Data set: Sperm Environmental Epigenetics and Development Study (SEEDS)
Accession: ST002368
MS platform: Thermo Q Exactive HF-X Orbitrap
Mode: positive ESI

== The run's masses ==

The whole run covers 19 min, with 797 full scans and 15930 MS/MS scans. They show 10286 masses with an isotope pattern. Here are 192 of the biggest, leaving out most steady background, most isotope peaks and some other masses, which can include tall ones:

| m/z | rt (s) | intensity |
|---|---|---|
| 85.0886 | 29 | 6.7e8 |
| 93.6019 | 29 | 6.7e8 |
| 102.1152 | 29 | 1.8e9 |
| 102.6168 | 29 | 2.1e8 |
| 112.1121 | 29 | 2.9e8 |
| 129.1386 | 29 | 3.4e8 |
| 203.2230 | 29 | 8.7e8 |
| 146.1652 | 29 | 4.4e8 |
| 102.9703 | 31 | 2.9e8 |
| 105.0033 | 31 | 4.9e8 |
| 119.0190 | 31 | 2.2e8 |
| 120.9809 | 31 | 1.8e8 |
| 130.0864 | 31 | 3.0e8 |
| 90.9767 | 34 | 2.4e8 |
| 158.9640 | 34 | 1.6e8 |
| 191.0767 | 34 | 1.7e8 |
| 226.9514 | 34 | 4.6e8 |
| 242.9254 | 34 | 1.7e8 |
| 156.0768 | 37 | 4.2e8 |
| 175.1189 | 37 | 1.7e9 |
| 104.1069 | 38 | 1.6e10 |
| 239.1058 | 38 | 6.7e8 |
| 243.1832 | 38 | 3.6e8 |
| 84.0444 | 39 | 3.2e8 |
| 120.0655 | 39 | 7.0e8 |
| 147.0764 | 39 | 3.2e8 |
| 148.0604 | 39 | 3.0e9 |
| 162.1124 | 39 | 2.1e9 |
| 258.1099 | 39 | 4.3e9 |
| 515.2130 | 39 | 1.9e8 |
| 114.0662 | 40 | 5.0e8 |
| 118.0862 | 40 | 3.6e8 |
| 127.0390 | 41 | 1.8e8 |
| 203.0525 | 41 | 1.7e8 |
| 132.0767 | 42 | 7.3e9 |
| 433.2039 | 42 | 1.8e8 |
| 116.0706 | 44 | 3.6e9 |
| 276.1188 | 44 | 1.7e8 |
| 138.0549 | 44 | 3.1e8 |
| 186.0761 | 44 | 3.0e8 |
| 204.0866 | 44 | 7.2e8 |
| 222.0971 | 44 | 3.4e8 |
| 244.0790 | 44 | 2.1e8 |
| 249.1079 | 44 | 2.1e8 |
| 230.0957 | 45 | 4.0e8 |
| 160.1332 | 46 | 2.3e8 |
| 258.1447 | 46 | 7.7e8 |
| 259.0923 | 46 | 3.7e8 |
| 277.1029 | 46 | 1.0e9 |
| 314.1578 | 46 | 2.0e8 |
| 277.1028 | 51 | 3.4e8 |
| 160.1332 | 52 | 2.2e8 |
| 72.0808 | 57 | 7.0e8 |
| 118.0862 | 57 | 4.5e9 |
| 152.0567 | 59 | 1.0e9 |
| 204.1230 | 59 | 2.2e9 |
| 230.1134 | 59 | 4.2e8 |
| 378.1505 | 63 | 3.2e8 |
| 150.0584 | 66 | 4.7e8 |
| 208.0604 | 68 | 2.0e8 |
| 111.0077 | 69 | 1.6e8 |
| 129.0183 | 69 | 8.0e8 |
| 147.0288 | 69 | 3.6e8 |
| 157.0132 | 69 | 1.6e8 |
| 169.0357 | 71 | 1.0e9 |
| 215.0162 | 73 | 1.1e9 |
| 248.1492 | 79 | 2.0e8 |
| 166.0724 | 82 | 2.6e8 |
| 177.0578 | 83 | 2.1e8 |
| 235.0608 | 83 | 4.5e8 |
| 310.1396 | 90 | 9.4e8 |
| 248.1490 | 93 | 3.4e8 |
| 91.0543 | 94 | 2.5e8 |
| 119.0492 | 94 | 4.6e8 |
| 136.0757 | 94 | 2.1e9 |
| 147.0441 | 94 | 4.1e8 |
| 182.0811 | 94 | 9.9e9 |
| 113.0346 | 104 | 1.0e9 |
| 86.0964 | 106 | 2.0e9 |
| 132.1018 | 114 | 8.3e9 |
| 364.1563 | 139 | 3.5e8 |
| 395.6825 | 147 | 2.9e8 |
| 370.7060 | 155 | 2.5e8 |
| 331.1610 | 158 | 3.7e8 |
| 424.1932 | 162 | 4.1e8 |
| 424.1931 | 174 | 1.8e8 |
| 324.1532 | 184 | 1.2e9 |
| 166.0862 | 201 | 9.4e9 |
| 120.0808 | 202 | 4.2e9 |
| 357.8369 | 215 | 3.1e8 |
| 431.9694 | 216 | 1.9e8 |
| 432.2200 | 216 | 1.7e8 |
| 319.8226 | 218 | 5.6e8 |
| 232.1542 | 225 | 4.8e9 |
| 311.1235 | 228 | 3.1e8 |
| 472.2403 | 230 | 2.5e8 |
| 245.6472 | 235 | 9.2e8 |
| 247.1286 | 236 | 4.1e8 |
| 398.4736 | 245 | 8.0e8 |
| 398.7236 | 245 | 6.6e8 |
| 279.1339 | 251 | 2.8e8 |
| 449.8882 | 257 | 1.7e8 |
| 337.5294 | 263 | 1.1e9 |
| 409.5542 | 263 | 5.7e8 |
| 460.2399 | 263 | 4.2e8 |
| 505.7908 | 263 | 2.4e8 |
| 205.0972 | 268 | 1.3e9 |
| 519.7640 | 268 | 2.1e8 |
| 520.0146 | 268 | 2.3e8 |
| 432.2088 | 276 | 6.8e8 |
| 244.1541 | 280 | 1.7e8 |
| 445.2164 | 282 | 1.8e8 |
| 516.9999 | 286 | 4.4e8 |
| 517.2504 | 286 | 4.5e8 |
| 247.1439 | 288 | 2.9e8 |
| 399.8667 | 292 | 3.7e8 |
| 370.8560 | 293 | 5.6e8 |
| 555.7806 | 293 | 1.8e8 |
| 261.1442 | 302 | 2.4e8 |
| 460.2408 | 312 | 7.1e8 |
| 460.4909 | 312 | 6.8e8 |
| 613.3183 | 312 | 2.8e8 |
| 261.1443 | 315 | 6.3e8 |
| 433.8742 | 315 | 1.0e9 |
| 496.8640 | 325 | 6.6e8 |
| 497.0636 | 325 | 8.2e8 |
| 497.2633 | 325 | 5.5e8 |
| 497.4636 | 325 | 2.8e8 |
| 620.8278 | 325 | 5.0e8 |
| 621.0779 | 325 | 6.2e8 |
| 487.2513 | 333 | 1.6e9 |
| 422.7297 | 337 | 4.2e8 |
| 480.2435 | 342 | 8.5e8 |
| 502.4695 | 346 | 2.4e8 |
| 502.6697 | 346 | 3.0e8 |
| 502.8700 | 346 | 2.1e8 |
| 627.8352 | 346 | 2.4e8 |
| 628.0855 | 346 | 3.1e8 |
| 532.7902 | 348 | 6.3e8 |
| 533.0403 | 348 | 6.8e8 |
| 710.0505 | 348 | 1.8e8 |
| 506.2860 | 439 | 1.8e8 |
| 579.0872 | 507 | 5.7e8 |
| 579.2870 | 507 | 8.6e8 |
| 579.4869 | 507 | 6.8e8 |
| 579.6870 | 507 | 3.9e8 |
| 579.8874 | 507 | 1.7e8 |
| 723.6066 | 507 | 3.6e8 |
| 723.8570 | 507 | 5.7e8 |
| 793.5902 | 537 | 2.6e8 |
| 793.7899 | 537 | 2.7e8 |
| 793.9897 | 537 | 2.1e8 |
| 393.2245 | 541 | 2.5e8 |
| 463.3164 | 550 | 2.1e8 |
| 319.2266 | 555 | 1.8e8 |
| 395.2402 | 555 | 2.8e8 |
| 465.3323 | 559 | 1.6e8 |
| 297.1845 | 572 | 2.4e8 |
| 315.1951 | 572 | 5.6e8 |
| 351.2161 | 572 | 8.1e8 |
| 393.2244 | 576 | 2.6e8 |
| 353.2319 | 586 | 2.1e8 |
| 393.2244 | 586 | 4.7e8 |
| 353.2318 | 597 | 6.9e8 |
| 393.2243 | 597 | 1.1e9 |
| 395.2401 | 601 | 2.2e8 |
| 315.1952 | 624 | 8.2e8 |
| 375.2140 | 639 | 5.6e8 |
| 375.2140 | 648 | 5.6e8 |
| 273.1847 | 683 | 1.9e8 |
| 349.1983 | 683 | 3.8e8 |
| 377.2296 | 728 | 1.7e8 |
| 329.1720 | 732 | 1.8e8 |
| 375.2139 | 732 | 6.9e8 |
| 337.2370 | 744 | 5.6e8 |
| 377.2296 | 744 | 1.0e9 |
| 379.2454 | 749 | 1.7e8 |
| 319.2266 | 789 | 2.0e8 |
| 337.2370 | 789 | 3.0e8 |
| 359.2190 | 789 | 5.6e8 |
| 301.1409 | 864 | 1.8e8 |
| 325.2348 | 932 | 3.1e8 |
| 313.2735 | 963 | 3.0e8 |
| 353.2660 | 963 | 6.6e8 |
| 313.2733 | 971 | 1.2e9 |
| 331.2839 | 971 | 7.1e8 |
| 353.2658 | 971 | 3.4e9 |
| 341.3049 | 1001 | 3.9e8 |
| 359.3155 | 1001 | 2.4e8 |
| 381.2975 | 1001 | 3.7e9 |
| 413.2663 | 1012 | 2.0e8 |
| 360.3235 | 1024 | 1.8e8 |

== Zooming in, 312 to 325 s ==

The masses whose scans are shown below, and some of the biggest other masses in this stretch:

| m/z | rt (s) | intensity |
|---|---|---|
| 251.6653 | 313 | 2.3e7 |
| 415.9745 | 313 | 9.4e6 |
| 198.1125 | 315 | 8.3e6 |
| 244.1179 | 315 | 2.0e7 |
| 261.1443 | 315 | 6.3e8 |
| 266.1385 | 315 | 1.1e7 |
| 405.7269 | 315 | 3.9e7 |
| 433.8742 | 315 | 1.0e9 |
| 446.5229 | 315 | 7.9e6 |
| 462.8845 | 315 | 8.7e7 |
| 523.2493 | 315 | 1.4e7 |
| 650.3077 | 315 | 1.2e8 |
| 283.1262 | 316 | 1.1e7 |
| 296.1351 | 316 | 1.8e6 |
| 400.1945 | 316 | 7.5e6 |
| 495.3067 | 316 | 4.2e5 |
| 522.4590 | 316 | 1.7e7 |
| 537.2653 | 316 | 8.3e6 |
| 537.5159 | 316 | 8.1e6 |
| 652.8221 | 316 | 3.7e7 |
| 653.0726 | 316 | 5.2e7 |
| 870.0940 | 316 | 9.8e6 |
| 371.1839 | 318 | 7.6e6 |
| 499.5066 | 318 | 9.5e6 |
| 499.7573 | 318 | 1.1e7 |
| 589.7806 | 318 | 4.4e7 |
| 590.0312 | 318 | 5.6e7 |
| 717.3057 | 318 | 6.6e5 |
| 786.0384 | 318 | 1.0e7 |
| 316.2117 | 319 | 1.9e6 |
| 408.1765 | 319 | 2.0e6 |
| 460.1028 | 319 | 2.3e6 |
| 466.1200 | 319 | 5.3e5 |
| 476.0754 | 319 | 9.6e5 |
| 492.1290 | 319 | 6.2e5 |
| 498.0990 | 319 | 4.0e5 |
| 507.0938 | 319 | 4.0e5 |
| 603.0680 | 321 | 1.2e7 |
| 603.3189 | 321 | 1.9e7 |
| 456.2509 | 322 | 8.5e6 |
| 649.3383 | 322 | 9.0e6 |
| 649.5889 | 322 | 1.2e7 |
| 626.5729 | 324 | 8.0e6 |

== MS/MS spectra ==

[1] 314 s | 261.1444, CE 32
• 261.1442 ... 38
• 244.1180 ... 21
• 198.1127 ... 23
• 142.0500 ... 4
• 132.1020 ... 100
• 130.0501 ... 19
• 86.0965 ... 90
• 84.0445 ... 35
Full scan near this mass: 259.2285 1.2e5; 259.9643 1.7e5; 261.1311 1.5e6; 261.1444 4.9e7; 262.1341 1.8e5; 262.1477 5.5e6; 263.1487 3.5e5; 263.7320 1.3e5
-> [M+H]+, C11H20N2O5, CC(C)CC(N=C(O)CCC(N)C(=O)O)C(=O)O, gamma-Glutamylleucine [level 2] No standard was run, so an isomer is possible. (Organic acids and derivatives > Carboxylic acids and derivatives).
Peak assignments: m/z 84.0445 C4H6NO+ (loss of C7H15NO4) | m/z 86.0965 C5H12N+ (loss of C6H9NO5) | m/z 130.0501 C5H8NO3+ (loss of C6H13NO2) | m/z 132.1020 C6H14NO2+ (loss of C5H7NO3) | m/z 142.0500 C6H8NO3+ (loss of C5H13NO2) | m/z 198.1127 C10H16NO3+ (loss of CH5NO2) | m/z 244.1180 C11H18NO5+ (loss of NH3) | m/z 261.1442 C11H21N2O5+ precursor

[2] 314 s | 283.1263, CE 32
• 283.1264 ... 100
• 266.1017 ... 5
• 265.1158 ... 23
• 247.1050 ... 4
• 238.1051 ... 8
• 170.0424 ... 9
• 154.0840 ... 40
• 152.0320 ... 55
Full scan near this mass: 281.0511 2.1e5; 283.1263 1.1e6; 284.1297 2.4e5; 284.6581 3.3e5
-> Appears at about the same time as scan 1, and together they fit one molecule, C11H20N2O5, as [M+H]+ there and [M+Na]+ here. [M+Na]+ of C11H20N2O5; a weak lead is gamma-Glutamylleucine, CC(C)CC(NC(=O)CCC(N)C(=O)O)C(=O)O or something close to it. (p = 0.54). Likely class: Carboxylic acids and derivatives.
Peak assignments: m/z 152.0320 C5H7NNaO3+ (loss of C6H13NO2) | m/z 154.0840 C6H13NNaO2+ (loss of C5H7NO3) | m/z 170.0424 C5H9NNaO4+ (loss of C6H11NO) | m/z 238.1051 C10H17NNaO4+ (loss of CH3NO) | m/z 265.1158 C11H18N2NaO4+ (loss of H2O) | m/z 283.1264 C11H20N2NaO5+ precursor
Chance of each structure for C11H20N2O5 [M+Na]+: 0.15 gamma-Glutamylleucine, CC(C)CC(NC(=O)CCC(N)C(=O)O)C(=O)O | 0.05 gamma-Glu-Ile, CCC(C)C(NC(=O)CCC(N)C(=O)O)C(=O)O | 0.80 not listed

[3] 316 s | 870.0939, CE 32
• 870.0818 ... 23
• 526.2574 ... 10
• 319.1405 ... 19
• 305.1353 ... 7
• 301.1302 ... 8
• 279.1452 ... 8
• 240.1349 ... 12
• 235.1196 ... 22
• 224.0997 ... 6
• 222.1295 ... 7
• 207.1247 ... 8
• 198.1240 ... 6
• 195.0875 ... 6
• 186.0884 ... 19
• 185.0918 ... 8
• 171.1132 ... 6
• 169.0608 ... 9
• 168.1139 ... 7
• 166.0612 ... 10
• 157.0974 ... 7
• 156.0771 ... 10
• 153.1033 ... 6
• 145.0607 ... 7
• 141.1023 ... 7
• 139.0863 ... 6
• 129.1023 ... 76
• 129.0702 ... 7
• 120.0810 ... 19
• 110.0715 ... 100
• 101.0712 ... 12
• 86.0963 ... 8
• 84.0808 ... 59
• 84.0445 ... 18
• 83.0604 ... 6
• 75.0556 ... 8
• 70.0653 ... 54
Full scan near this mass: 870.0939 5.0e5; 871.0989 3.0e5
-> By mass alone: 171.1132 C8H15N2O2+, 169.0608 C7H9N2O3+, 157.0974 C7H13N2O2+, 156.0771 C6H10N3O2+, 145.0607 C5H9N2O3+, 141.1023 C7H13N2O+, 139.0863 C7H11N2O+, 129.1023 C6H13N2O+, 129.0702 C10H9+, 120.0810 C8H10N+, 110.0715 C5H8N3+, 101.0712 C4H9N2O+, 86.0963 C5H12N+, 84.0808 C5H10N+, 84.0445 C4H6NO+, 83.0604 C4H7N2+, 75.0556 C2H7N2O+, 70.0653 C4H8N+. No formula scored well. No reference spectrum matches.

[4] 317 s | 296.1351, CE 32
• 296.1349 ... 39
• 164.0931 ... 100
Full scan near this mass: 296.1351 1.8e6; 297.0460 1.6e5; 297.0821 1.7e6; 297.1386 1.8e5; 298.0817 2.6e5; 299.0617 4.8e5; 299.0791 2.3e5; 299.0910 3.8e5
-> Best ion formula, uncertain: C12H18N5O4+. (p = 0.78).
Peak assignments: m/z 164.0931 C7H10N5+ (loss of C5H8O4) | m/z 296.1349 C12H18N5O4+ precursor
Chance of each structure for C12H17N5O4 [M+H]+: 0.16 N6,N6-Dimethyladenosine, CN(C)c1ncnc2c1ncn2C1OC(CO)C(O)C1O | 0.84 not listed

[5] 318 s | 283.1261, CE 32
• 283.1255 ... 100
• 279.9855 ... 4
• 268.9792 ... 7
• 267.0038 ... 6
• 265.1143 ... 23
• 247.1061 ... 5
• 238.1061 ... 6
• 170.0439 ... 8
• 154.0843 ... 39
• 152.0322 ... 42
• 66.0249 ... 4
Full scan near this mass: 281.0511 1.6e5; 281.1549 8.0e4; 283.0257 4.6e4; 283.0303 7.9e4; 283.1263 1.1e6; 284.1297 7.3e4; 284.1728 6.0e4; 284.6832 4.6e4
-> Comes out with scan 1, and together they fit one molecule, C11H20N2O5, as [M+H]+ there and [M+Na]+ here. [M+Na]+ of C11H20N2O5; a weak lead is gamma-Glutamylleucine, CC(C)CC(NC(=O)CCC(N)C(=O)O)C(=O)O or something close to it. (p = 0.53). Likely class: Carboxylic acids and derivatives.
Peak assignments: m/z 152.0322 C5H7NNaO3+ (loss of C6H13NO2) | m/z 154.0843 C6H13NNaO2+ (loss of C5H7NO3) | m/z 238.1061 C10H17NNaO4+ (loss of CH3NO) | m/z 283.1255 C11H20N2NaO5+ precursor
Chance of each structure for C11H20N2O5 [M+Na]+: 0.14 gamma-Glutamylleucine, CC(C)CC(NC(=O)CCC(N)C(=O)O)C(=O)O | 0.05 gamma-Glu-Ile, CCC(C)C(NC(=O)CCC(N)C(=O)O)C(=O)O | 0.81 not listed

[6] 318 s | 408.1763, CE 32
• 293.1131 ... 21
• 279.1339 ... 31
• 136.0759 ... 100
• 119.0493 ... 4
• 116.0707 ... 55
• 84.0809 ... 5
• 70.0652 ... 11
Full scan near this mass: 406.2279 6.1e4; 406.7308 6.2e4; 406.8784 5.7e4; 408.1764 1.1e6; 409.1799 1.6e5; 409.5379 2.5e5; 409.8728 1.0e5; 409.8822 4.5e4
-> Likely formula C19H25N3O7 ([M+H]+, ion C19H26N3O7+). (p = 1.00). Likely class: Carboxylic acids and derivatives.
Peak assignments: m/z 70.0652 C4H8N+ | m/z 84.0809 C5H10N+ | m/z 116.0707 C5H10NO2+ | m/z 119.0493 C8H7O+ | m/z 136.0759 C8H10NO+ | m/z 279.1339 C14H19N2O4+ (loss of C5H7NO3) | m/z 293.1131 C14H17N2O5+ (loss of C5H9NO2)
Chance of each structure for C19H25N3O7 [M+H]+: 0.13 NC(CCC(=O)NC(Cc1ccc(O)cc1)C(=O)N1CCCC1C(=O)O)C(=O)O (in silico) | 0.04 Tyr-Glu-Pro, NC(Cc1ccc(O)cc1)C(=O)NC(CCC(=O)O)C(=O)N1CCCC1C(=O)O | 0.83 not listed

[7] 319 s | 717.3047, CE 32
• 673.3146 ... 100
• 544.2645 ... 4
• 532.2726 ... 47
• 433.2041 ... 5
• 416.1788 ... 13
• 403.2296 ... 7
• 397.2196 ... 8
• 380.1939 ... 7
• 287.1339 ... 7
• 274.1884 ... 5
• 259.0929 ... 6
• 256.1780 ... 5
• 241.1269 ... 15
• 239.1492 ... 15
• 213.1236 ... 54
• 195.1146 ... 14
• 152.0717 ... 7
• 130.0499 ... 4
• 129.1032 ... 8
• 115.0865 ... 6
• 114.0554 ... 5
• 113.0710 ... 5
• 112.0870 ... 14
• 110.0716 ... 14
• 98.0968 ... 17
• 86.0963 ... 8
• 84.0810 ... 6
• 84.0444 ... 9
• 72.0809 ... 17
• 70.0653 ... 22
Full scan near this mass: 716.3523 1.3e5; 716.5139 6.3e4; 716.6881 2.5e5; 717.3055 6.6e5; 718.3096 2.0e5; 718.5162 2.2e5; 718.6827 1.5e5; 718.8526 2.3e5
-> Mass differences fit CO2 to 673.3146. By mass alone: 115.0865 C5H11N2O+, 113.0710 C5H9N2O+, 112.0870 C5H10N3+, 110.0716 C5H8N3+, 98.0968 C6H12N+, 86.0963 C5H12N+, 84.0810 C5H10N+, 84.0444 C4H6NO+, 72.0809 C4H10N+, 70.0653 C4H8N+. No formula scored well. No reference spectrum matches.

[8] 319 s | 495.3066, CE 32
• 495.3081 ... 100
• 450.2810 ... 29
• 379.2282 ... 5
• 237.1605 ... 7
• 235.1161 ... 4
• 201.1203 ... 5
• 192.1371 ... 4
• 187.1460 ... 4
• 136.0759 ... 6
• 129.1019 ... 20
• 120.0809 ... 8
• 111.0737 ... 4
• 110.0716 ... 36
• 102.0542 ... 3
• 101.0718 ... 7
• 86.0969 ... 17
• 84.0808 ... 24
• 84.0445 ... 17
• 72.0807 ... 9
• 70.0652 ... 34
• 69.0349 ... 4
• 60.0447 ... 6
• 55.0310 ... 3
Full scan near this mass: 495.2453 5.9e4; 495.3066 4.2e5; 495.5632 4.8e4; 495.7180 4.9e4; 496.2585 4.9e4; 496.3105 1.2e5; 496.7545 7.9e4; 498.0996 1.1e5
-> By mass alone: 136.0759 C8H10NO+, 129.1019 C6H13N2O+, 120.0809 C8H10N+, 110.0716 C5H8N3+, 86.0969 C5H12N+, 84.0808 C5H10N+, 84.0445 C4H6NO+, 72.0807 C4H10N+, 70.0652 C4H8N+, 60.0447 C2H6NO+. No formula scored well. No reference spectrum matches.

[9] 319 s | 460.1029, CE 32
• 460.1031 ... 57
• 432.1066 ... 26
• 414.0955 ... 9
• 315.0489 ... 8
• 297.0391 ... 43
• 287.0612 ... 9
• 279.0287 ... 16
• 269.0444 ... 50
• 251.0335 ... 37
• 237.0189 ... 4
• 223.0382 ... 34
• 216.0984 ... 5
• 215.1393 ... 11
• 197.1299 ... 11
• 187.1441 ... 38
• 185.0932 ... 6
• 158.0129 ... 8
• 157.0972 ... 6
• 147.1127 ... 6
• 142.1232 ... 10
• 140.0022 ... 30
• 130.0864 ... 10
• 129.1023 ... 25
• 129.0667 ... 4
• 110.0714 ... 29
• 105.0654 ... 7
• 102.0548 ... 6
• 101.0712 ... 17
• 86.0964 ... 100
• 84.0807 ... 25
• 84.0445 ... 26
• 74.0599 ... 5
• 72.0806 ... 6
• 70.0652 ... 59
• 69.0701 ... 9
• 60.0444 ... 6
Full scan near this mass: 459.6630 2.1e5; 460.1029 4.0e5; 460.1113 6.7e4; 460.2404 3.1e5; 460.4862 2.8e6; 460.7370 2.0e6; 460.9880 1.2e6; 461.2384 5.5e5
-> By mass alone: 157.0972 C7H13N2O2+, 147.1127 C6H15N2O2+, 142.1232 C8H16NO+, 130.0864 C6H12NO2+, 129.1023 C6H13N2O+, 110.0714 C5H8N3+, 105.0654 C3H9N2O2+, 102.0548 C4H8NO2+, 101.0712 C4H9N2O+, 86.0964 C5H12N+, 84.0807 C5H10N+, 84.0445 C4H6NO+, 72.0806 C4H10N+, 70.0652 C4H8N+, 69.0701 C5H9+, 60.0444 C2H6NO+. Tentative formulas, best first: C17H22N3O10S+, score 0.28. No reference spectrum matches. The spectrum may be mixed.

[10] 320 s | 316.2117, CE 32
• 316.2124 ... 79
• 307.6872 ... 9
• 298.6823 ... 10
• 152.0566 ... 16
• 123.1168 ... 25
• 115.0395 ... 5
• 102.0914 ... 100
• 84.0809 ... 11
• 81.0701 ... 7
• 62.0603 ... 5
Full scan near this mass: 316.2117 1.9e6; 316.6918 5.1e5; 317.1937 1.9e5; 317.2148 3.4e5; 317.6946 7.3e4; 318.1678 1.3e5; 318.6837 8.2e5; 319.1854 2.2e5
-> Likely formula C16H29NO5 ([M+H]+, ion C16H30NO5+). (p = 0.88).
Peak assignments: m/z 62.0603 C2H8NO+ | m/z 81.0701 C6H9+ | m/z 84.0809 C5H10N+ | m/z 102.0914 C5H12NO+ | m/z 115.0395 C5H7O3+ | m/z 123.1168 C9H15+ (loss of C7H15NO5) | m/z 316.2124 C16H30NO5+ precursor
Chance of each structure for C16H29NO5 [M+H]+: 0.11 COC(=O)CCC(=O)OCCN1C(C)(C)CC(O)CC1(C)C | 0.03 CC1(C)CC(OC(=O)CCCC(=O)O)CC(C)(C)N1CCO (in silico) | 0.03 COC(=O)CCC(=O)OC1CC(C)(C)N(CCO)C(C)(C)C1 (in silico) | 0.83 not listed

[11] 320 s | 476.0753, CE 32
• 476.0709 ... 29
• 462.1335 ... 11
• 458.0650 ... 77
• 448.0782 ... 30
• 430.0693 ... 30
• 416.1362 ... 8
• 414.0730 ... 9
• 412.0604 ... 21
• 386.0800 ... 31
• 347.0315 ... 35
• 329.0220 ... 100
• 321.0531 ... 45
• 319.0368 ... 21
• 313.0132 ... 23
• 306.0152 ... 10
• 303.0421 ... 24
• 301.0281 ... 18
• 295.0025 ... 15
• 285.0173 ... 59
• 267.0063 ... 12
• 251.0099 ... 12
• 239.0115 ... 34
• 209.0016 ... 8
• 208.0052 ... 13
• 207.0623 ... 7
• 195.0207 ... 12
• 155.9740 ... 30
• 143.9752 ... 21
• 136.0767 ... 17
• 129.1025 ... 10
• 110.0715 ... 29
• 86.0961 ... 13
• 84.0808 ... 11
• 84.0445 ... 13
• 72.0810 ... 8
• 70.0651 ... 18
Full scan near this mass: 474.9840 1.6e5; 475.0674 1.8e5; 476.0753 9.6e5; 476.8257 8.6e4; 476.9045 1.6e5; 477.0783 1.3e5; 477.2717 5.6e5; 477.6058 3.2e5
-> Mass differences fit H2O to 458.0650, CH2O2 to 430.0693, CH2O2 + H2O to 412.0604. Tentative formulas, best first: C19H13F3N7O3S+, score 0.57; C20H18N3O9S+, score 0.43. Assuming C19H13F3N7O3S+: fragment formulas: 458.0650 C19H11F3N7O2S+, 430.0693 C18H11F3N7OS+, 412.0604 C18H9F3N7S+, 209.0016 C8H5N2O3S+, 143.9752 C4H2NO3S+, 110.0715 C5H8N3+, 84.0445 C4H6NO+, 70.0651 C4H8N+. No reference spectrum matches.

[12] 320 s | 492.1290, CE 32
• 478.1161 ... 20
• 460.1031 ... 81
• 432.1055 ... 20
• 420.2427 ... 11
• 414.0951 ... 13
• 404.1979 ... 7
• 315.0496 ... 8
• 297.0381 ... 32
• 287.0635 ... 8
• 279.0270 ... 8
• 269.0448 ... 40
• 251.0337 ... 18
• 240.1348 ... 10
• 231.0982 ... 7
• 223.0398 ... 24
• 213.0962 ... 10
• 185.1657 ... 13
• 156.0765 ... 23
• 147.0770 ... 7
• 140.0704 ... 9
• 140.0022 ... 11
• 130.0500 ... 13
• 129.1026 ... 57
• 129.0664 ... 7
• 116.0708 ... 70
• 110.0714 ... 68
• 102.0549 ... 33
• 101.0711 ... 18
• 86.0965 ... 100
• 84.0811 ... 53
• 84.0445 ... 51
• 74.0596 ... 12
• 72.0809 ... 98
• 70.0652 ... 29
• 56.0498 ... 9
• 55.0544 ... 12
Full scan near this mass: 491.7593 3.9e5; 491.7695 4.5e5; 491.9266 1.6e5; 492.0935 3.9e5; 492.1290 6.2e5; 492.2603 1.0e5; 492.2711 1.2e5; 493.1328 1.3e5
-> Mass differences fit CH4O to 460.1031. By mass alone: 156.0765 C6H10N3O2+, 147.0770 C5H11N2O3+, 140.0704 C7H10NO2+, 130.0500 C5H8NO3+, 129.1026 C6H13N2O+, 129.0664 C5H9N2O2+, 116.0708 C5H10NO2+, 110.0714 C5H8N3+, 102.0549 C4H8NO2+, 101.0711 C4H9N2O+, 86.0965 C5H12N+, 84.0811 C5H10N+, 84.0445 C4H6NO+, 74.0596 C3H8NO+, 72.0809 C4H10N+, 70.0652 C4H8N+, 56.0498 C3H6N+, 55.0544 C4H7+. No formula scored well. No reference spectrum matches. The spectrum may be mixed.

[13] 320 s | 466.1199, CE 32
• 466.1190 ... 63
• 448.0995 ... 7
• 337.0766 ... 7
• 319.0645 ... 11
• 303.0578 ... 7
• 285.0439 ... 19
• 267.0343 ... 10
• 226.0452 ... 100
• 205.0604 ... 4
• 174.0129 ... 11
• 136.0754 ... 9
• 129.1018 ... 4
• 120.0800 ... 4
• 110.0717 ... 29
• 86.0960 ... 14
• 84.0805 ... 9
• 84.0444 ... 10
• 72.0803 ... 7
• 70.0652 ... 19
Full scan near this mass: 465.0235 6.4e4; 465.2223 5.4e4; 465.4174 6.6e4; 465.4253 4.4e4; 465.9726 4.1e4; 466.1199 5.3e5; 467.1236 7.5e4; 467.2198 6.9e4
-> By mass alone: 136.0754 C8H10NO+, 110.0717 C5H8N3+, 86.0960 C5H12N+, 84.0805 C5H10N+, 84.0444 C4H6NO+, 72.0803 C4H10N+, 70.0652 C4H8N+. Tentative formulas, best first: C25H21N3NaO3S+, score 0.15. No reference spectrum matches.

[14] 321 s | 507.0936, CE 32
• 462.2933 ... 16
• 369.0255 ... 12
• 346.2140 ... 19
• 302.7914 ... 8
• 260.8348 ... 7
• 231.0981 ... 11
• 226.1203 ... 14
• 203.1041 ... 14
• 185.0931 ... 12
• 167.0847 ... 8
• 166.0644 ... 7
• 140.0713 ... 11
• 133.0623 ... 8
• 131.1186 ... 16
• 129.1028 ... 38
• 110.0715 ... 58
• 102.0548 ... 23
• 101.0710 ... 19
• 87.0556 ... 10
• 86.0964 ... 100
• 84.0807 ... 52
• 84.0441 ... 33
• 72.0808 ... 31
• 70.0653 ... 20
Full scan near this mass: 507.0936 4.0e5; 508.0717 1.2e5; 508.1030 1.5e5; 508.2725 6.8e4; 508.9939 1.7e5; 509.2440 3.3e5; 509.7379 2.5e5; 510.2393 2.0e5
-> By mass alone: 140.0713 C7H10NO2+, 129.1028 C6H13N2O+, 110.0715 C5H8N3+, 102.0548 C4H8NO2+, 101.0710 C4H9N2O+, 87.0556 C3H7N2O+, 86.0964 C5H12N+, 84.0807 C5H10N+, 84.0441 C4H6NO+, 72.0808 C4H10N+, 70.0653 C4H8N+. No formula scored well. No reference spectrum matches.

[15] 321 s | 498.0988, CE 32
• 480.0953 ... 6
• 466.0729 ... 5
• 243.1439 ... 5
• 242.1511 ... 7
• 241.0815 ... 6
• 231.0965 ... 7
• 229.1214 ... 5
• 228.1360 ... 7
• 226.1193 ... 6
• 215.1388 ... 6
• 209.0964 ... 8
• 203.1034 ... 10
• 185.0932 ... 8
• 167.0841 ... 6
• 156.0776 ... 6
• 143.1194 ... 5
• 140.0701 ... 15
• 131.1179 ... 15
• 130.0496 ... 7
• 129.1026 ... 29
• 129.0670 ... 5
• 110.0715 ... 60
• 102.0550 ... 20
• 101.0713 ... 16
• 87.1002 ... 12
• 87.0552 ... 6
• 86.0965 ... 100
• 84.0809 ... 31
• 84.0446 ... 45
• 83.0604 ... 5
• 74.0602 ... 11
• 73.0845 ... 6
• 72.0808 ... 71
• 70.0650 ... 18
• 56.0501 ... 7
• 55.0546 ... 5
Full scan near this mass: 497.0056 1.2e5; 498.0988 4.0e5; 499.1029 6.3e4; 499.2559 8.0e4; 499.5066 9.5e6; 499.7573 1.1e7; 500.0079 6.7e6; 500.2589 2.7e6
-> By mass alone: 131.1179 C6H15N2O+, 130.0496 C5H8NO3+, 129.1026 C6H13N2O+, 110.0715 C5H8N3+, 102.0550 C4H8NO2+, 101.0713 C4H9N2O+, 87.0552 C3H7N2O+, 86.0965 C5H12N+, 84.0809 C5H10N+, 84.0446 C4H6NO+, 83.0604 C4H7N2+, 74.0602 C3H8NO+, 72.0808 C4H10N+, 70.0650 C4H8N+, 55.0546 C4H7+. No formula scored well. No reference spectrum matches.

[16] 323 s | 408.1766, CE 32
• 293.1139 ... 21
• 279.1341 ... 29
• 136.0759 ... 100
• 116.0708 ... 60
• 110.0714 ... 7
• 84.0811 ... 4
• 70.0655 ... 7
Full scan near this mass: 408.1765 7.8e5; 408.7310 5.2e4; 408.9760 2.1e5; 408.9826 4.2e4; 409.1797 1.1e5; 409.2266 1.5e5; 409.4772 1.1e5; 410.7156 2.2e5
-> Likely formula C19H25N3O7 ([M+H]+, ion C19H26N3O7+). (p = 1.00). Likely class: Carboxylic acids and derivatives.
Peak assignments: m/z 70.0655 C4H8N+ | m/z 84.0811 C5H10N+ | m/z 110.0714 C5H8N3+ | m/z 116.0708 C5H10NO2+ | m/z 136.0759 C8H10NO+ | m/z 279.1341 C14H19N2O4+ (loss of C5H7NO3) | m/z 293.1139 C14H17N2O5+ (loss of C5H9NO2)
Chance of each structure for C19H25N3O7 [M+H]+: 0.13 NC(CCC(=O)NC(Cc1ccc(O)cc1)C(=O)N1CCCC1C(=O)O)C(=O)O (in silico) | 0.04 Tyr-Glu-Pro, NC(Cc1ccc(O)cc1)C(=O)NC(CCC(=O)O)C(=O)N1CCCC1C(=O)O | 0.83 not listed

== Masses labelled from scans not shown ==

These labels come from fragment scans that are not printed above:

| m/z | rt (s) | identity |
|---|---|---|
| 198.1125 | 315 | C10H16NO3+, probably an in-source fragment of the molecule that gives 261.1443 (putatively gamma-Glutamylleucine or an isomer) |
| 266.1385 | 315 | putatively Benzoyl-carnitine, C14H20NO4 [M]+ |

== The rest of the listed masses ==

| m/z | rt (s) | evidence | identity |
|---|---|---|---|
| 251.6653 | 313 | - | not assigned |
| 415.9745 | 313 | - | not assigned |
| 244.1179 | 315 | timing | probably [M+H-NH3]+ of the molecule that gives 261.1443 (putatively gamma-Glutamylleucine or an isomer) |
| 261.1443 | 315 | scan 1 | putatively gamma-Glutamylleucine or an isomer, C11H20N2O5 [M+H]+ |
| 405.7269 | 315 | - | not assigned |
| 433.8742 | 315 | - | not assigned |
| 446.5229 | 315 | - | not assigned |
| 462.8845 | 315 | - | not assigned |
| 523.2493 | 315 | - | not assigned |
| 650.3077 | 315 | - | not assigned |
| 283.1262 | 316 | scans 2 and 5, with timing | probably [M+Na]+ of the molecule that gives 261.1443 (putatively gamma-Glutamylleucine or an isomer) |
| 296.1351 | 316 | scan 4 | tentatively C12H18N5O4+ |
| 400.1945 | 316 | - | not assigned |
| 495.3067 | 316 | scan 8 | not assigned |
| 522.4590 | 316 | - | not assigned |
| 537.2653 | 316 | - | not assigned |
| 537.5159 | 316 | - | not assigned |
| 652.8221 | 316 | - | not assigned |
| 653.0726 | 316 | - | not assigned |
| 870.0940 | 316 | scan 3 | not assigned |
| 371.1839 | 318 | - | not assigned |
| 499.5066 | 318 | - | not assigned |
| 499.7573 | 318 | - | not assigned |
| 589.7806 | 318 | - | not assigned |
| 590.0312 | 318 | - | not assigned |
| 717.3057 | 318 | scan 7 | not assigned |
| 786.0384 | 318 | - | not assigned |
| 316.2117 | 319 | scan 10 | probably C16H29NO5 [M+H]+ |
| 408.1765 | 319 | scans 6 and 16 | probably C19H25N3O7 [M+H]+ |
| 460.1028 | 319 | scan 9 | not assigned |
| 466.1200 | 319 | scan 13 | not assigned |
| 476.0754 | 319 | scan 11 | not assigned |
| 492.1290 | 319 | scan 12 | not assigned |
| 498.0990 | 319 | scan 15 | not assigned |
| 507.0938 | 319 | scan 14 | not assigned |
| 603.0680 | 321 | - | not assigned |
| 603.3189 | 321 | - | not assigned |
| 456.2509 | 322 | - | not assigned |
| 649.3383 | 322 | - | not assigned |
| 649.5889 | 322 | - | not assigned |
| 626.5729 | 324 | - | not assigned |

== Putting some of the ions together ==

- At 315 s, 4 masses probably come from one molecule, putatively gamma-Glutamylleucine or an isomer (C11H20N2O5): 261.1443 [M+H]+, 283.1262 [M+Na]+, 244.1179 [M+H-NH3]+ and 198.1125 fragment.